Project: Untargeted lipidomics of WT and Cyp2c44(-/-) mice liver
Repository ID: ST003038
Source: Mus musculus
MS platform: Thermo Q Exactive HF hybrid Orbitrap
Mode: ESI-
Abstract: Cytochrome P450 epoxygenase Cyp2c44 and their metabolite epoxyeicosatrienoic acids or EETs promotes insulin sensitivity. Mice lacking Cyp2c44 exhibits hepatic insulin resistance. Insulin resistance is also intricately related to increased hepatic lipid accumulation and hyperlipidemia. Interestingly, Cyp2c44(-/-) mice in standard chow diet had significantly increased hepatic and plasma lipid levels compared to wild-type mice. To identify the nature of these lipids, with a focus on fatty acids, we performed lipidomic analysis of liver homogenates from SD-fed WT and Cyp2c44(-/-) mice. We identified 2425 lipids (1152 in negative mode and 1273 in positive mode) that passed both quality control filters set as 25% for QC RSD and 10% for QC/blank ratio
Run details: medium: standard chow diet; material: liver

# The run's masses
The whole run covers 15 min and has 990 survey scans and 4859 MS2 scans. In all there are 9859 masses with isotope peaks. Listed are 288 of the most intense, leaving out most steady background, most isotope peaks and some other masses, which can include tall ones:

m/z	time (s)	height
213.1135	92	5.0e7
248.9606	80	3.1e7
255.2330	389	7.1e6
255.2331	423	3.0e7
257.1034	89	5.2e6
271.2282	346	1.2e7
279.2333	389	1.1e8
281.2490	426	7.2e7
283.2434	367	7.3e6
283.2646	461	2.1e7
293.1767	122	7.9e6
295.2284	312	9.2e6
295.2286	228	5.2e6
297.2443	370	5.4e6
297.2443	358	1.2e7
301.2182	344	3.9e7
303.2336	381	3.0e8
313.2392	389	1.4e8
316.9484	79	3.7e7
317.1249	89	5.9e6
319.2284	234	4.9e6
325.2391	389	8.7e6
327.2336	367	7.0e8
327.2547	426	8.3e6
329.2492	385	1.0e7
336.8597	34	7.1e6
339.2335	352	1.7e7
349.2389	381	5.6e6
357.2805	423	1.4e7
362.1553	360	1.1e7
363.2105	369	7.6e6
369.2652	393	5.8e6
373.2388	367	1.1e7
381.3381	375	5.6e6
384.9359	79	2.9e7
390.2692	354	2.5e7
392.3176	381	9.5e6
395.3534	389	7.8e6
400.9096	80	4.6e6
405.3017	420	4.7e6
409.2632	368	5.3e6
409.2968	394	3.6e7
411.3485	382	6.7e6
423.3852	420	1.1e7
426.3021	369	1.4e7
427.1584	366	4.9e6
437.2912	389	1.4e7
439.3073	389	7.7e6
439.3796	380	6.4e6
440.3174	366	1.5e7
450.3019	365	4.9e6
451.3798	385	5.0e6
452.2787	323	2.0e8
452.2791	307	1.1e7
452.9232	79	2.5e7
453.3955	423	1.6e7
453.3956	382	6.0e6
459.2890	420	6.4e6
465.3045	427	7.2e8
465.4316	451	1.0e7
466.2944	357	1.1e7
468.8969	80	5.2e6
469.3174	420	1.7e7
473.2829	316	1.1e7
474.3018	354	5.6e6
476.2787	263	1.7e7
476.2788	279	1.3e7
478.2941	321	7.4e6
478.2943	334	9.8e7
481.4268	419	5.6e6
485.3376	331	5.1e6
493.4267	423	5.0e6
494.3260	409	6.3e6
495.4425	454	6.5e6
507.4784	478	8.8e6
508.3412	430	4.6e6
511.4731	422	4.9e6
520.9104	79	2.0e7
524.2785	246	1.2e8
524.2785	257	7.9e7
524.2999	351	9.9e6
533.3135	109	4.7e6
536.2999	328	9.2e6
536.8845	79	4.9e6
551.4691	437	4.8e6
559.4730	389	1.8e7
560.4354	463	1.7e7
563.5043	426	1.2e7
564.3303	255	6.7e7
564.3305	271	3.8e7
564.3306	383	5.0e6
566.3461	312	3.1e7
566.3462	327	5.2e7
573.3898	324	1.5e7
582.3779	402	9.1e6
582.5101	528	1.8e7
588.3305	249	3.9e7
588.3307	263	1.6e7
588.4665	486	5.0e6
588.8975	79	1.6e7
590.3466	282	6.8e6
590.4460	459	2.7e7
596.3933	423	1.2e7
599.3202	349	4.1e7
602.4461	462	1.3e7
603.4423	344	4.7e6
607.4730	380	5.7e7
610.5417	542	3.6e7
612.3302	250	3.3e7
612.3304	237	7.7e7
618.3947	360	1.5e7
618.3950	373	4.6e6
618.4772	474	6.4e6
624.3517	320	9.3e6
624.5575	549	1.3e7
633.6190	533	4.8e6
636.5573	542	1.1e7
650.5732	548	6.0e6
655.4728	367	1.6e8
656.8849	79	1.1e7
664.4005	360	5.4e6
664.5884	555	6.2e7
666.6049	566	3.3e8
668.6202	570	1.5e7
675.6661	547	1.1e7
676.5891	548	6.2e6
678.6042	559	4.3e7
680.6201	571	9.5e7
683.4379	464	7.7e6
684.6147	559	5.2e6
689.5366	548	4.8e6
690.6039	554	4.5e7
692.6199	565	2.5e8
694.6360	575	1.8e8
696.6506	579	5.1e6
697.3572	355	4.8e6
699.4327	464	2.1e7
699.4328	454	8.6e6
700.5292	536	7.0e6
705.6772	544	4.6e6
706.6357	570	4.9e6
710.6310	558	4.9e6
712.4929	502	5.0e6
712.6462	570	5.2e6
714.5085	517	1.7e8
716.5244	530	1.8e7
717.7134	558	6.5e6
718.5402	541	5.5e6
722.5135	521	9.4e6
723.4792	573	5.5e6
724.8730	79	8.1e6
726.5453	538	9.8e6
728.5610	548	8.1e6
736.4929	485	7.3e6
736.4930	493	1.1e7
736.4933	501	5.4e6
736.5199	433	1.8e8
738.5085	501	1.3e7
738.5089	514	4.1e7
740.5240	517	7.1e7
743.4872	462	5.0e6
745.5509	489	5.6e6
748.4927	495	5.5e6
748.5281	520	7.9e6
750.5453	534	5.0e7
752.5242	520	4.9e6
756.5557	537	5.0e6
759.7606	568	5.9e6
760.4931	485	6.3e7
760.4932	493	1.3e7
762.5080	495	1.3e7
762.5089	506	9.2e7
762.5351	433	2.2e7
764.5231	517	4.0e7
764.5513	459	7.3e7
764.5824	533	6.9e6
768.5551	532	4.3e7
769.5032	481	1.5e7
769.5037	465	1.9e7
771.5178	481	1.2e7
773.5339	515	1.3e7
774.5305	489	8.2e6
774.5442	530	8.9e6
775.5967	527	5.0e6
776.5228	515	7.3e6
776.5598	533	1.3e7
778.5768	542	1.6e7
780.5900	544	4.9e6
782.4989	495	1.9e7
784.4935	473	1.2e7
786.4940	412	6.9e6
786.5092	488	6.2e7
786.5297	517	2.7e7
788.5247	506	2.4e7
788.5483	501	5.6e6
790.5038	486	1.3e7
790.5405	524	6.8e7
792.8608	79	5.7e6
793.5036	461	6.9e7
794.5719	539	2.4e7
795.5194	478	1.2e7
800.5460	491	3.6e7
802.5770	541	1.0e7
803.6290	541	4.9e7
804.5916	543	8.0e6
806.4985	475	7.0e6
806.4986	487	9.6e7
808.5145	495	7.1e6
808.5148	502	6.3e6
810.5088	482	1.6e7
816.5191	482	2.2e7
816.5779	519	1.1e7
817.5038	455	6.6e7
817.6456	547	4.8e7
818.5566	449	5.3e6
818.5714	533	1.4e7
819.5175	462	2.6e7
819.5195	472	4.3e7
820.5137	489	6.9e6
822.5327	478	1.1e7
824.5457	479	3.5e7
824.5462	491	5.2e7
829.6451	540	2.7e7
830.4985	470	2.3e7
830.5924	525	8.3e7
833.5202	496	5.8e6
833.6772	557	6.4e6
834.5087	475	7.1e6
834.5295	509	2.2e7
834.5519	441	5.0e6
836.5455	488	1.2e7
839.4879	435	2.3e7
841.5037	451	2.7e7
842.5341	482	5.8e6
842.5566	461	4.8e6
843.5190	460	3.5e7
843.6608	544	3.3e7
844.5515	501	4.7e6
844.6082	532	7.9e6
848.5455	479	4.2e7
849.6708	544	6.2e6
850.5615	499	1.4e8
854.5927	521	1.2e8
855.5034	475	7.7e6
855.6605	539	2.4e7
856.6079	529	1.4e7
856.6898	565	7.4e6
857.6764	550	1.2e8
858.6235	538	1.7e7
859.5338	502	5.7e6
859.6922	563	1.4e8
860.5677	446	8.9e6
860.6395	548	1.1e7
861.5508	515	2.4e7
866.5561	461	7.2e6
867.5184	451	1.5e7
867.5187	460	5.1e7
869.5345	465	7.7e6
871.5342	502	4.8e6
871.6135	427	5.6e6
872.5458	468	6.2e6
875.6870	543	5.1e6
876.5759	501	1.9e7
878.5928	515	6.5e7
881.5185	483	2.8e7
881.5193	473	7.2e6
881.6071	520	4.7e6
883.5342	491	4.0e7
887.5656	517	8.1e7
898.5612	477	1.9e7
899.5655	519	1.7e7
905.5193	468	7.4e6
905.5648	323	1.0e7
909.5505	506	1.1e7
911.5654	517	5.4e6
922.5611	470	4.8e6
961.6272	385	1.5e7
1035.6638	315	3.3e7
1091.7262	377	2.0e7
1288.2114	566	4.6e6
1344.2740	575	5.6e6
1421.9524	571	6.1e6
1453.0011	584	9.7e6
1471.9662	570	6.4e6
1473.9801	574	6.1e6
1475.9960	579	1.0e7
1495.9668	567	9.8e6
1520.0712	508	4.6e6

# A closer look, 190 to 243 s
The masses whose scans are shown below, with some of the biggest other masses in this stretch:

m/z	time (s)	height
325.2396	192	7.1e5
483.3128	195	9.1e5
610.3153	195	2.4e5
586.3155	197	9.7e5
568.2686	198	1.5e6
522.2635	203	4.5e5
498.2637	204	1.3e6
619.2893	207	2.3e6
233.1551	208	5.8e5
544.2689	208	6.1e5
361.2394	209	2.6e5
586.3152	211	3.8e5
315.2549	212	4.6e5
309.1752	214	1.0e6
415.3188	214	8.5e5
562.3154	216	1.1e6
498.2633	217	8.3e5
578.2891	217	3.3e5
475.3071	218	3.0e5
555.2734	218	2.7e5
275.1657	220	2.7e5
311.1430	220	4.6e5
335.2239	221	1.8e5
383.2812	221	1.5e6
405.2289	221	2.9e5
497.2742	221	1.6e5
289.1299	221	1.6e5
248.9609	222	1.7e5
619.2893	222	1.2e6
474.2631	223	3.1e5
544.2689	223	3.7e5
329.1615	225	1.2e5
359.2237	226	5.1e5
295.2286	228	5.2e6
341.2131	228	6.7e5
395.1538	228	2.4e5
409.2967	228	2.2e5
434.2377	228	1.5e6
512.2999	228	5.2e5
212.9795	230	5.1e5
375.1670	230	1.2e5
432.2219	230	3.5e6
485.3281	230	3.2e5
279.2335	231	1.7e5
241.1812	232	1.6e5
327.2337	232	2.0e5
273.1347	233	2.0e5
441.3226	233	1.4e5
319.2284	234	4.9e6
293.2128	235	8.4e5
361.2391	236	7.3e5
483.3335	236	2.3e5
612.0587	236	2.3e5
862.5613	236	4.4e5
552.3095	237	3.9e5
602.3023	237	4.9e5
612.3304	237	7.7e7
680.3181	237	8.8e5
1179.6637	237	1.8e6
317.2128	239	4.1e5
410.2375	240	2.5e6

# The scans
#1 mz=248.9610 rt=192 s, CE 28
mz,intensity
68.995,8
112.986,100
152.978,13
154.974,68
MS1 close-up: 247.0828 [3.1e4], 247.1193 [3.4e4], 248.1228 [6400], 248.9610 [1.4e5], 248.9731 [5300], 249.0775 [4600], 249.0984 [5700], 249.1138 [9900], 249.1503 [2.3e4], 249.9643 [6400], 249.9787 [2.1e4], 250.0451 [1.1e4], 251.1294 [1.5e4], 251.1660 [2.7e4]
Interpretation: Reads as inorganic or metal-containing ion.

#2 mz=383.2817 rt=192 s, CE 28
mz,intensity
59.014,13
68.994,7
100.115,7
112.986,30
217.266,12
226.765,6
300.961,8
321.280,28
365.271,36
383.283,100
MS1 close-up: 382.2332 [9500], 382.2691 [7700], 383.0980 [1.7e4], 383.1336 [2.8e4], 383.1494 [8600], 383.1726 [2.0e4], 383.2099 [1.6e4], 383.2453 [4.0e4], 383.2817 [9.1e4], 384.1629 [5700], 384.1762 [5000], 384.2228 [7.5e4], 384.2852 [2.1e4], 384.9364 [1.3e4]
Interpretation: Ion formula C22H39O5-; adduct and structure open. A better scan would help confirm this. The spectrum may be mixed.
Peaks: m/z 59.014 C2H3O2-; m/z 321.280 C21H37O2-; m/z 365.271 C22H37O4-; m/z 383.283 C22H39O5- (precursor)

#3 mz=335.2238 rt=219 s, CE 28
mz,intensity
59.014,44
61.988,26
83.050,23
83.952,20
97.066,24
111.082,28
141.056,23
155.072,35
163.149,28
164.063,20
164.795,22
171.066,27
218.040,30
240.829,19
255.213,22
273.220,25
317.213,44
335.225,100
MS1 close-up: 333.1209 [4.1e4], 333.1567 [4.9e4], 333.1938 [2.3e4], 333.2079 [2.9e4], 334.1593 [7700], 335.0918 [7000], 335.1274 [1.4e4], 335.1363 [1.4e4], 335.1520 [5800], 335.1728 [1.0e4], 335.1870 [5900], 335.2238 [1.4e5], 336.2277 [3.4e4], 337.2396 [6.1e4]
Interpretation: Ion formula C20H31O4-; adduct and structure open.
Peaks: m/z 59.014 C2H3O2-; m/z 83.050 C5H7O-; m/z 97.066 C6H9O-; m/z 111.082 C7H11O-; m/z 141.056 C7H9O3-; m/z 155.072 C8H11O3-; m/z 163.149 C12H19-; m/z 164.063 C13H8-•; m/z 171.066 C8H11O4-; m/z 255.213 C19H27-; m/z 317.213 C20H29O3-; m/z 335.225 C20H31O4- (precursor)

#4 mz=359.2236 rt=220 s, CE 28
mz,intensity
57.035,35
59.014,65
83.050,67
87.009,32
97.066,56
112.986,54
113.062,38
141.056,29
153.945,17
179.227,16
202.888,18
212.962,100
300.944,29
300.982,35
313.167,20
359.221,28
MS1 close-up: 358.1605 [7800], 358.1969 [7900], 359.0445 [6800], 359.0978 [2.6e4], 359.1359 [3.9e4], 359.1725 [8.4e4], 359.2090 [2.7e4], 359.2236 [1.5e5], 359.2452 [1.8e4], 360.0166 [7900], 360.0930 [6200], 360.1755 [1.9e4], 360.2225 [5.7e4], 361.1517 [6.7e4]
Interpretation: Tentative composition C22H31O4-. The spectrum may be mixed.
Peaks: m/z 57.035 C3H5O-; m/z 59.014 C2H3O2-; m/z 83.050 C5H7O-; m/z 87.009 C3H3O3-; m/z 97.066 C6H9O-; m/z 113.062 C6H9O2-; m/z 141.056 C7H9O3-; m/z 359.221 C22H31O4- (precursor)

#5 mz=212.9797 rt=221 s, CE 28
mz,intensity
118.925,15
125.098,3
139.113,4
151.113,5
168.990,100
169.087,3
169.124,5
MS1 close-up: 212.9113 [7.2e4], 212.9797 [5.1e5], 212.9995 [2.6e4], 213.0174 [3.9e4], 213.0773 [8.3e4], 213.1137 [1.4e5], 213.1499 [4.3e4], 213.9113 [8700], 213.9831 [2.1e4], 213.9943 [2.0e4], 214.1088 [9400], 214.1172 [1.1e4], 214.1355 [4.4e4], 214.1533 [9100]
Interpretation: Likely PFBA, O=C(O)C(F)(F)C(F)(F)C(F)(F)F or a close isomer (C4HF7O2, [M-H]-).
Chance of each structure for C4HF7O2 [M-H]-: 49% PFBA, O=C(O)C(F)(F)C(F)(F)C(F)(F)F; 51% other
Peaks: m/z 168.990 C3F7-

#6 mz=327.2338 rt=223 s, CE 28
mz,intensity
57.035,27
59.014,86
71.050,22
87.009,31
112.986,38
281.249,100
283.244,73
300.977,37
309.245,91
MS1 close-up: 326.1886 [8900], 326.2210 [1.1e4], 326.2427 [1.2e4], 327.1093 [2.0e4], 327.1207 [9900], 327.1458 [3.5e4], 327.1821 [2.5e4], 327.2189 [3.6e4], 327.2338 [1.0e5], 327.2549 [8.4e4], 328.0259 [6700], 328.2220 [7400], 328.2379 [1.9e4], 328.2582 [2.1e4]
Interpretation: Tentative composition C22H31O2-. The spectrum may be mixed.

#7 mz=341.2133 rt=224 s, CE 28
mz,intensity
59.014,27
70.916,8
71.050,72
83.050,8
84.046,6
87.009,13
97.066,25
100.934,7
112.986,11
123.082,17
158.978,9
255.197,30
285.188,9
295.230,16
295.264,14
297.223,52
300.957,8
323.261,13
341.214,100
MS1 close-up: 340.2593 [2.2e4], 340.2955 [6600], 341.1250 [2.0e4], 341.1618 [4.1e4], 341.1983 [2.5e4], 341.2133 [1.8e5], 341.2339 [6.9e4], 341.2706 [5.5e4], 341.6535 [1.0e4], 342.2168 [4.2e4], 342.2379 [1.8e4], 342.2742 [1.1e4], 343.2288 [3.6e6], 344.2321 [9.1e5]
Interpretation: Likely formula C22H30O3 ([M-H]-, ion C22H29O3-). A better scan would help confirm this. The spectrum may be mixed.
Peaks: m/z 59.014 C2H3O2-; m/z 71.050 C4H7O-; m/z 83.050 C5H7O-; m/z 87.009 C3H3O3-; m/z 97.066 C6H9O-; m/z 123.082 C8H11O-; m/z 297.223 C21H29O-; m/z 341.214 C22H29O3- (precursor)

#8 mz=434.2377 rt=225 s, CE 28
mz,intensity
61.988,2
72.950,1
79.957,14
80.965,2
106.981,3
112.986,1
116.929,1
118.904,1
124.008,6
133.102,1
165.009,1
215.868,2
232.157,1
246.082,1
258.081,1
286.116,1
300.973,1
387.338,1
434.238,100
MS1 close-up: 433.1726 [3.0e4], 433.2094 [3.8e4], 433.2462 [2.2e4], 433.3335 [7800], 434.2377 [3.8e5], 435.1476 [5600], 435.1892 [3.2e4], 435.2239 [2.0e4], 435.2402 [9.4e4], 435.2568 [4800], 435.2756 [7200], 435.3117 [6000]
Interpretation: Ion formula C24H36NO4S-; adduct and structure open. Likely class: Fatty Acyls.
Peaks: m/z 80.965 HO3S-; m/z 106.981 C2H3O3S-; m/z 124.008 C2H6NO3S-; m/z 133.102 C10H13-; m/z 246.082 C10H16NO4S-; m/z 258.081 C11H16NO4S-; m/z 434.238 C24H36NO4S- (precursor)

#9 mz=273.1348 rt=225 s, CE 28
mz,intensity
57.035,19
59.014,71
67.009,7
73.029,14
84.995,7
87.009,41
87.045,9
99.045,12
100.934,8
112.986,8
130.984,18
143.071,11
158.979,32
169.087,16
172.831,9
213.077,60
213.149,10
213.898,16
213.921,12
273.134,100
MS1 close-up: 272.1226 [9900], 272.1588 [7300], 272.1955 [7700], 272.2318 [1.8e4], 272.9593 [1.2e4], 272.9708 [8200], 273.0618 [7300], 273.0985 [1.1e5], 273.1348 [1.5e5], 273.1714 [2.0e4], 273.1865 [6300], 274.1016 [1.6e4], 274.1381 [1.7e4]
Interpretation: Tentative composition C13H21O6-. The spectrum may be mixed.
Peaks: m/z 57.035 C3H5O-; m/z 59.014 C2H3O2-; m/z 73.029 C3H5O2-; m/z 87.009 C3H3O3-; m/z 87.045 C4H7O2-; m/z 99.045 C5H7O2-; m/z 143.071 C7H11O3-; m/z 169.087 C9H13O3-; m/z 213.077 C10H13O5-; m/z 273.134 C13H21O6- (precursor)

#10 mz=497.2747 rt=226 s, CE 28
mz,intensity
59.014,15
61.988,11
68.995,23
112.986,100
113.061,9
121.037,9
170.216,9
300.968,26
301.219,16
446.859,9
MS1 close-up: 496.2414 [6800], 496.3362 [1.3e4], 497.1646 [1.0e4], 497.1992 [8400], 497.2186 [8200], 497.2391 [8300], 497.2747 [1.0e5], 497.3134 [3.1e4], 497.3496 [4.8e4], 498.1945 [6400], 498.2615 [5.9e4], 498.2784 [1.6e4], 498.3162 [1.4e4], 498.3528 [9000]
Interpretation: Ion formula C24H40F3O7-; adduct and structure open. This ion alone may not settle the call.
Peaks: m/z 59.014 C2H3O2-; m/z 112.986 C2F3O2-; m/z 113.061 C6H9O2-; m/z 301.219 C17H30FO3-

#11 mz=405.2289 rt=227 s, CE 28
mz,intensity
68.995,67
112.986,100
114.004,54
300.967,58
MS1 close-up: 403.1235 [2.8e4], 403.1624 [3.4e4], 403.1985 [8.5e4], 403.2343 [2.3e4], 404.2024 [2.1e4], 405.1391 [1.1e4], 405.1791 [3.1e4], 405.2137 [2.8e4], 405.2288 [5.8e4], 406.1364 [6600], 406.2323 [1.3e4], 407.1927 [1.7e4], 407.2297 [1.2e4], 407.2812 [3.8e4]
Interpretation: Tentative composition C23H33O6-. Some main peaks are unassigned, so the spectrum may be mixed. The spectrum may be mixed.

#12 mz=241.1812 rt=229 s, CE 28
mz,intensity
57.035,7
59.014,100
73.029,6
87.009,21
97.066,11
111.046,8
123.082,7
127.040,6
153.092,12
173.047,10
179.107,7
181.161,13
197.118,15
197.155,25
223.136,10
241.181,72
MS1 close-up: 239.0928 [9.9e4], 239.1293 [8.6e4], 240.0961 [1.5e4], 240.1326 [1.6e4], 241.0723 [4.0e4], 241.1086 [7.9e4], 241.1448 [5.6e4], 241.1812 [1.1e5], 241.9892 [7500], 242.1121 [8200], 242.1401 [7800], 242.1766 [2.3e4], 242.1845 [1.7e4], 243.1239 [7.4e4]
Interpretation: Ion formula C14H25O3-; adduct and structure open.
Peaks: m/z 57.035 C3H5O-; m/z 59.014 C2H3O2-; m/z 73.029 C3H5O2-; m/z 87.009 C3H3O3-; m/z 97.066 C6H9O-; m/z 111.046 C6H7O2-; m/z 123.082 C8H11O-; m/z 127.040 C6H7O3-; m/z 153.092 C9H13O2-; m/z 181.161 C12H21O-; m/z 197.118 C11H17O3-; m/z 197.155 C12H21O2-; m/z 241.181 C14H25O3- (precursor)

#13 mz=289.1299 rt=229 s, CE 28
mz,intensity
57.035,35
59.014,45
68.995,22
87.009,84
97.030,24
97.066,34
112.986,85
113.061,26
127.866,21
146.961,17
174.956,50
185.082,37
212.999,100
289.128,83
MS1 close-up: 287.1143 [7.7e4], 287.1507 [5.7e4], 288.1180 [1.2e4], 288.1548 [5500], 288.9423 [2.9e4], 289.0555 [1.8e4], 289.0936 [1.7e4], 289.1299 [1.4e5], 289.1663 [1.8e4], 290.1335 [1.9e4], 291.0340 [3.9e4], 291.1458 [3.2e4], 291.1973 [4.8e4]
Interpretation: Tentative composition C13H21O7-. A better scan would help confirm this.

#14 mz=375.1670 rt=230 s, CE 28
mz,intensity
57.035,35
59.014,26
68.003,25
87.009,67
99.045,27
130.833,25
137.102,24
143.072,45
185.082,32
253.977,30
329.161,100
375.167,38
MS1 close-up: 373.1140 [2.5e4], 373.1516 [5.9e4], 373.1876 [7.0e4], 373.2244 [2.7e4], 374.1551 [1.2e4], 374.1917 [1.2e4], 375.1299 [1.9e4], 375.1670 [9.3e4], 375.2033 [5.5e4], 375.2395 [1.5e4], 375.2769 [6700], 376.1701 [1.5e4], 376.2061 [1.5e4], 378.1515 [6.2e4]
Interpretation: Tentative composition C17H27O9-. This ion alone may not settle the call. The spectrum may be mixed.
Peaks: m/z 57.035 C3H5O-; m/z 59.014 C2H3O2-; m/z 87.009 C3H3O3-; m/z 99.045 C5H7O2-; m/z 143.072 C7H11O3-; m/z 185.082 C9H13O4-; m/z 329.161 C16H25O7-; m/z 375.167 C17H27O9- (precursor)

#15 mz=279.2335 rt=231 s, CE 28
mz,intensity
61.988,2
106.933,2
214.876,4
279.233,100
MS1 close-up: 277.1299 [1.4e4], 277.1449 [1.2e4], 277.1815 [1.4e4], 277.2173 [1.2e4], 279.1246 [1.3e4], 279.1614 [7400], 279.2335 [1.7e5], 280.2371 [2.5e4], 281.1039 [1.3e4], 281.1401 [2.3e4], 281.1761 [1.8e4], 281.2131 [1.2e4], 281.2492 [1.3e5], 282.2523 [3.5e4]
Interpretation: Tentative composition C18H31O2-.

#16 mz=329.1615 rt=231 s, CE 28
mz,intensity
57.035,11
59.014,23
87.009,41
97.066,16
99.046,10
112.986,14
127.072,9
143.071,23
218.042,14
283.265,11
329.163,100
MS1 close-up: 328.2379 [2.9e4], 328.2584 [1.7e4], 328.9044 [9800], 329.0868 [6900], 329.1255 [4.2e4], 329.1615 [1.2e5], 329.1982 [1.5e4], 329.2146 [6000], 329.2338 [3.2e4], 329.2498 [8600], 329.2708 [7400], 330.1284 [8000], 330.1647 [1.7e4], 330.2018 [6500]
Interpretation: Tentative composition C16H25O7-. A better scan would help confirm this. The spectrum may be mixed.
Peaks: m/z 57.035 C3H5O-; m/z 59.014 C2H3O2-; m/z 87.009 C3H3O3-; m/z 97.066 C6H9O-; m/z 99.046 C5H7O2-; m/z 143.071 C7H11O3-; m/z 329.163 C16H25O7- (precursor)

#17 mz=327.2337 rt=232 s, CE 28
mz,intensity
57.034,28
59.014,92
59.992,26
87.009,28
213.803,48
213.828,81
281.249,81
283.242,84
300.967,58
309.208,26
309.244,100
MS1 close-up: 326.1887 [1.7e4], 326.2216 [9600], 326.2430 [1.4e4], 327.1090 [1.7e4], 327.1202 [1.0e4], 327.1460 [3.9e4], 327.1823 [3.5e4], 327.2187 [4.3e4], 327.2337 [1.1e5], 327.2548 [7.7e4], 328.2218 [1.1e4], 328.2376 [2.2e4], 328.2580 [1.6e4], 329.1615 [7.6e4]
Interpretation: Ion formula C22H31O2-; adduct and structure open. A better scan would help confirm this. The spectrum may be mixed.

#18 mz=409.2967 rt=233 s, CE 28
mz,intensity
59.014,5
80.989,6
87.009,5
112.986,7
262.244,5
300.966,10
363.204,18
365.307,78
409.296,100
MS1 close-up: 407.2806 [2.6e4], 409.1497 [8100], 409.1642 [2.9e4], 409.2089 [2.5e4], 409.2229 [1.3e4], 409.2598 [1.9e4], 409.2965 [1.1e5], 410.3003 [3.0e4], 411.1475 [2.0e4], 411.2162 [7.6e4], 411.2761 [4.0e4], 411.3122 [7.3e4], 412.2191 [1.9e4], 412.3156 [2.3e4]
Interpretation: Likely formula C24H42O5 ([M-H]-, ion C24H41O5-).
Chance of each structure for C24H42O5 [M-H]-: 4% CCCCCCCCCCCCCCCCCC(O)=C1C(=O)OC(C)(C)OC1=O; 4% CCCCC(CC)CC1(C(=O)O)CC2OC2CC1(CC(CC)CCCC)C(=O)O; 4% CCCCC(CC)CC1(C(=O)O)CCC2OC2C1(CC(CC)CCCC)C(=O)O; 88% other
Peaks: m/z 59.014 C2H3O2-; m/z 87.009 C3H3O3-; m/z 365.307 C23H41O3-; m/z 409.296 C24H41O5- (precursor)

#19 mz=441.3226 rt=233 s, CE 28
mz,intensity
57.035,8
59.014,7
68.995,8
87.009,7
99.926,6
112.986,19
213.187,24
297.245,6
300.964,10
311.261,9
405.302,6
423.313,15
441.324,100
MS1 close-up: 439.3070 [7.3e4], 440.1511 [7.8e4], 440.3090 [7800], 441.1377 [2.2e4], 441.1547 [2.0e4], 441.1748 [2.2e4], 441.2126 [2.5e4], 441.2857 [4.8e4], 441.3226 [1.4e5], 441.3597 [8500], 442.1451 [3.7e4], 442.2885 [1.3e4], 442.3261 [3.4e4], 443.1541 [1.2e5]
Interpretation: Tentative composition C25H45O6-. A better scan would help confirm this. The spectrum may be mixed.
Peaks: m/z 57.035 C3H5O-; m/z 59.014 C2H3O2-; m/z 87.009 C3H3O3-; m/z 213.187 C13H25O2-; m/z 311.261 C19H35O3-; m/z 405.302 C25H41O4-; m/z 423.313 C25H43O5-; m/z 441.324 C25H45O6- (precursor)

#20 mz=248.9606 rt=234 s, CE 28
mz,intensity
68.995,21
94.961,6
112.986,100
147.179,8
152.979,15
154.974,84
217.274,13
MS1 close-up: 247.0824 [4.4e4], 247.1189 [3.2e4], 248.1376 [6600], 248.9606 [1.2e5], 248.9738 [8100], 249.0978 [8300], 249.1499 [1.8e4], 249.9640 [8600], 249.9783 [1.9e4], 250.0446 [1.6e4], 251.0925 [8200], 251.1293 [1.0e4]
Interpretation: Reads as inorganic or metal-containing ion.

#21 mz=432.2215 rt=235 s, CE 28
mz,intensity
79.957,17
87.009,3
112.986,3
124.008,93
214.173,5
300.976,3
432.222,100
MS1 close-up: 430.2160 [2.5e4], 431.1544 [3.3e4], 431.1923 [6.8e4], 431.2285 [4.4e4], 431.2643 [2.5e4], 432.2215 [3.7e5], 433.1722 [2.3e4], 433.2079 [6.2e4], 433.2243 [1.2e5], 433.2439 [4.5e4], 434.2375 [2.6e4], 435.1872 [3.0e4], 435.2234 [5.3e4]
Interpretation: Tentative composition C22H35NNaO4S-. This ion alone may not settle the call.
Peaks: m/z 124.008 C2H6NO3S-; m/z 432.222 C22H35NNaO4S- (precursor)

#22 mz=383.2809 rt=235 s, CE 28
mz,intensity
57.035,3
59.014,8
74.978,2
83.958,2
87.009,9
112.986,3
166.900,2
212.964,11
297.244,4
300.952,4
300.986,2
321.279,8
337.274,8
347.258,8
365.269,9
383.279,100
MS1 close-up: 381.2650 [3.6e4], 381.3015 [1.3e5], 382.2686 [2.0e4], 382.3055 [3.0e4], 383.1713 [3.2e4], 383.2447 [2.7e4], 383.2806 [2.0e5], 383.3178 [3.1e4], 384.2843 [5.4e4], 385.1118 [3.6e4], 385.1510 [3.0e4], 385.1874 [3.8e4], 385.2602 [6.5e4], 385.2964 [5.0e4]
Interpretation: Ion formula C22H39O5-; adduct and structure open.

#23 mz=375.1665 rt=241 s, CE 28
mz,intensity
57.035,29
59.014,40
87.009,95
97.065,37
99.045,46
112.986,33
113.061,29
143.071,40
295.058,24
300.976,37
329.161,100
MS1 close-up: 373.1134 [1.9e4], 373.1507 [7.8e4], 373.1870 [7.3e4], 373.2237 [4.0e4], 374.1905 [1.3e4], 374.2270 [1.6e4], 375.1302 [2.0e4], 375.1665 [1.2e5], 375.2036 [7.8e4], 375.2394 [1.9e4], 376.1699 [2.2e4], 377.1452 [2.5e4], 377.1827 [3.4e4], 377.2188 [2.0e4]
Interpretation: Tentative composition C17H27O9-. This ion alone may not settle the call.
Peaks: m/z 57.035 C3H5O-; m/z 59.014 C2H3O2-; m/z 87.009 C3H3O3-; m/z 97.065 C6H9O-; m/z 99.045 C5H7O2-; m/z 113.061 C6H9O2-; m/z 143.071 C7H11O3-; m/z 329.161 C16H25O7-

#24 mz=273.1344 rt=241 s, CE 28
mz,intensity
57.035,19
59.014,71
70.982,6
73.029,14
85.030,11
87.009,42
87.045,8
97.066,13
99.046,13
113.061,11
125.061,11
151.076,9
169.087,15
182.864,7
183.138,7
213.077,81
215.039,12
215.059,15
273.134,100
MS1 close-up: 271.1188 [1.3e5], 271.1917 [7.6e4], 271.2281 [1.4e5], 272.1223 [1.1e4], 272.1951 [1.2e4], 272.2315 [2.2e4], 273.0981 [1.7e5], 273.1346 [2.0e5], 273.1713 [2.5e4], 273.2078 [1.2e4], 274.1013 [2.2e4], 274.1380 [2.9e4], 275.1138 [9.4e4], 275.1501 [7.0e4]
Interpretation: Ion formula C13H21O6-; adduct and structure open.
Peaks: m/z 57.035 C3H5O-; m/z 59.014 C2H3O2-; m/z 73.029 C3H5O2-; m/z 85.030 C4H5O2-; m/z 87.009 C3H3O3-; m/z 87.045 C4H7O2-; m/z 97.066 C6H9O-; m/z 99.046 C5H7O2-; m/z 113.061 C6H9O2-; m/z 125.061 C7H9O2-; m/z 151.076 C9H11O2-; m/z 169.087 C9H13O3-; m/z 213.077 C10H13O5-; m/z 273.134 C13H21O6- (precursor)

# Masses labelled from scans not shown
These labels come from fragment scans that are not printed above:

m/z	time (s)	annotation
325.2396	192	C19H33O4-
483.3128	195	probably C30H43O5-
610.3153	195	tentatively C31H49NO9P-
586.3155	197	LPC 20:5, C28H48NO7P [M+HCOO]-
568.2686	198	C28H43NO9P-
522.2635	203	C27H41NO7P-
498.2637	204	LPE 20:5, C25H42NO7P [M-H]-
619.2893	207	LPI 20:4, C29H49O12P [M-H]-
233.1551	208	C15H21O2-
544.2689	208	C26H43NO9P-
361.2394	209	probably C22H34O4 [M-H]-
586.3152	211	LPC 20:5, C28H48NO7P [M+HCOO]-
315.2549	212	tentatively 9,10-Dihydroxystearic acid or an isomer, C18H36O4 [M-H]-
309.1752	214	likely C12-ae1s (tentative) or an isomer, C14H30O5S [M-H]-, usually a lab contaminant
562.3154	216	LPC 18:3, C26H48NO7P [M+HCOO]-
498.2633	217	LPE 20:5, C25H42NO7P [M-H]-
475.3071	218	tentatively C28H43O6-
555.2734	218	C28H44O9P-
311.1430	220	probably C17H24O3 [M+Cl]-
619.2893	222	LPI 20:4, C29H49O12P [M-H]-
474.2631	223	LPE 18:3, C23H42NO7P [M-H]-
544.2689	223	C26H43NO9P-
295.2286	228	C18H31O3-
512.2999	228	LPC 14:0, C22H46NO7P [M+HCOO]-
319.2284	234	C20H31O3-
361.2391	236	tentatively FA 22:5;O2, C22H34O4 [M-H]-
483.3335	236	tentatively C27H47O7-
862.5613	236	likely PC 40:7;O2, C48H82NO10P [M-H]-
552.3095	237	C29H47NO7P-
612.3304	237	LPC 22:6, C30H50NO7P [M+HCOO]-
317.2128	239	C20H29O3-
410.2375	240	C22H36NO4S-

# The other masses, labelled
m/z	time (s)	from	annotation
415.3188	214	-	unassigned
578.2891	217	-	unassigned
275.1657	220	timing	probably [M-H]- of the molecule that gives 311.1430 (C17H24O3)
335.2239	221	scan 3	C20H31O4-
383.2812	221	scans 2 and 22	probably C22H39O5- (the spectrum may be mixed)
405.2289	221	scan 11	tentatively C23H33O6- (the spectrum may be mixed)
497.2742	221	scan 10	probably C24H40F3O7-
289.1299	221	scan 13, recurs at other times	tentatively C13H21O7- (perhaps background, or a peak's tail)
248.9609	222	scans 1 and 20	probably an inorganic or metal-containing ion
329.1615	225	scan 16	tentatively C16H25O7- (the spectrum may be mixed)
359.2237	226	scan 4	tentatively C22H31O4- (the spectrum may be mixed)
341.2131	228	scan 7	probably C22H30O3 [M-H]- (the spectrum may be mixed)
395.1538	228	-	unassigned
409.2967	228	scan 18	probably C24H42O5 [M-H]-
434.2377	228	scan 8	C24H36NO4S-
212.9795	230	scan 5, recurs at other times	likely PFBA or an isomer, C4HF7O2 [M-H]-, usually a lab contaminant (perhaps background, or a peak's tail)
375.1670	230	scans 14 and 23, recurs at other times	tentatively C17H27O9- (the spectrum may be mixed) (perhaps background, or a peak's tail)
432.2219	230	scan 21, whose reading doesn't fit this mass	unassigned
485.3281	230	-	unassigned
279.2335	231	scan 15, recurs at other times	tentatively C18H31O2- (perhaps background, or a peak's tail)
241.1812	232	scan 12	C14H25O3-
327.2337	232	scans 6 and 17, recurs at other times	tentatively C22H31O2- (the spectrum may be mixed) (perhaps background, or a peak's tail)
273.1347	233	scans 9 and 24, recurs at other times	tentatively C13H21O6- (the spectrum may be mixed) (perhaps background, or a peak's tail)
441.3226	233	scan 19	tentatively C25H45O6- (the spectrum may be mixed)
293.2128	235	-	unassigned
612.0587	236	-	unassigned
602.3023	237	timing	probably [M+Cl]- of the molecule that gives 612.3304 (LPC 22:6)
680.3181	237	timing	probably [M+HCOO+HCOONa]- of the molecule that gives 612.3304 (LPC 22:6)
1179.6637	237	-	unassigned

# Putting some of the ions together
- At 220 s, 2 masses probably come from one molecule, C17H24O3: 311.1430 [M+Cl]- and 275.1657 [M-H]-.
- At 237 s, 3 masses probably come from one molecule, LPC 22:6 (C30H50NO7P): 612.3304 [M+HCOO]-, 602.3023 [M+Cl]- and 680.3181 [M+HCOO+HCOONa]-.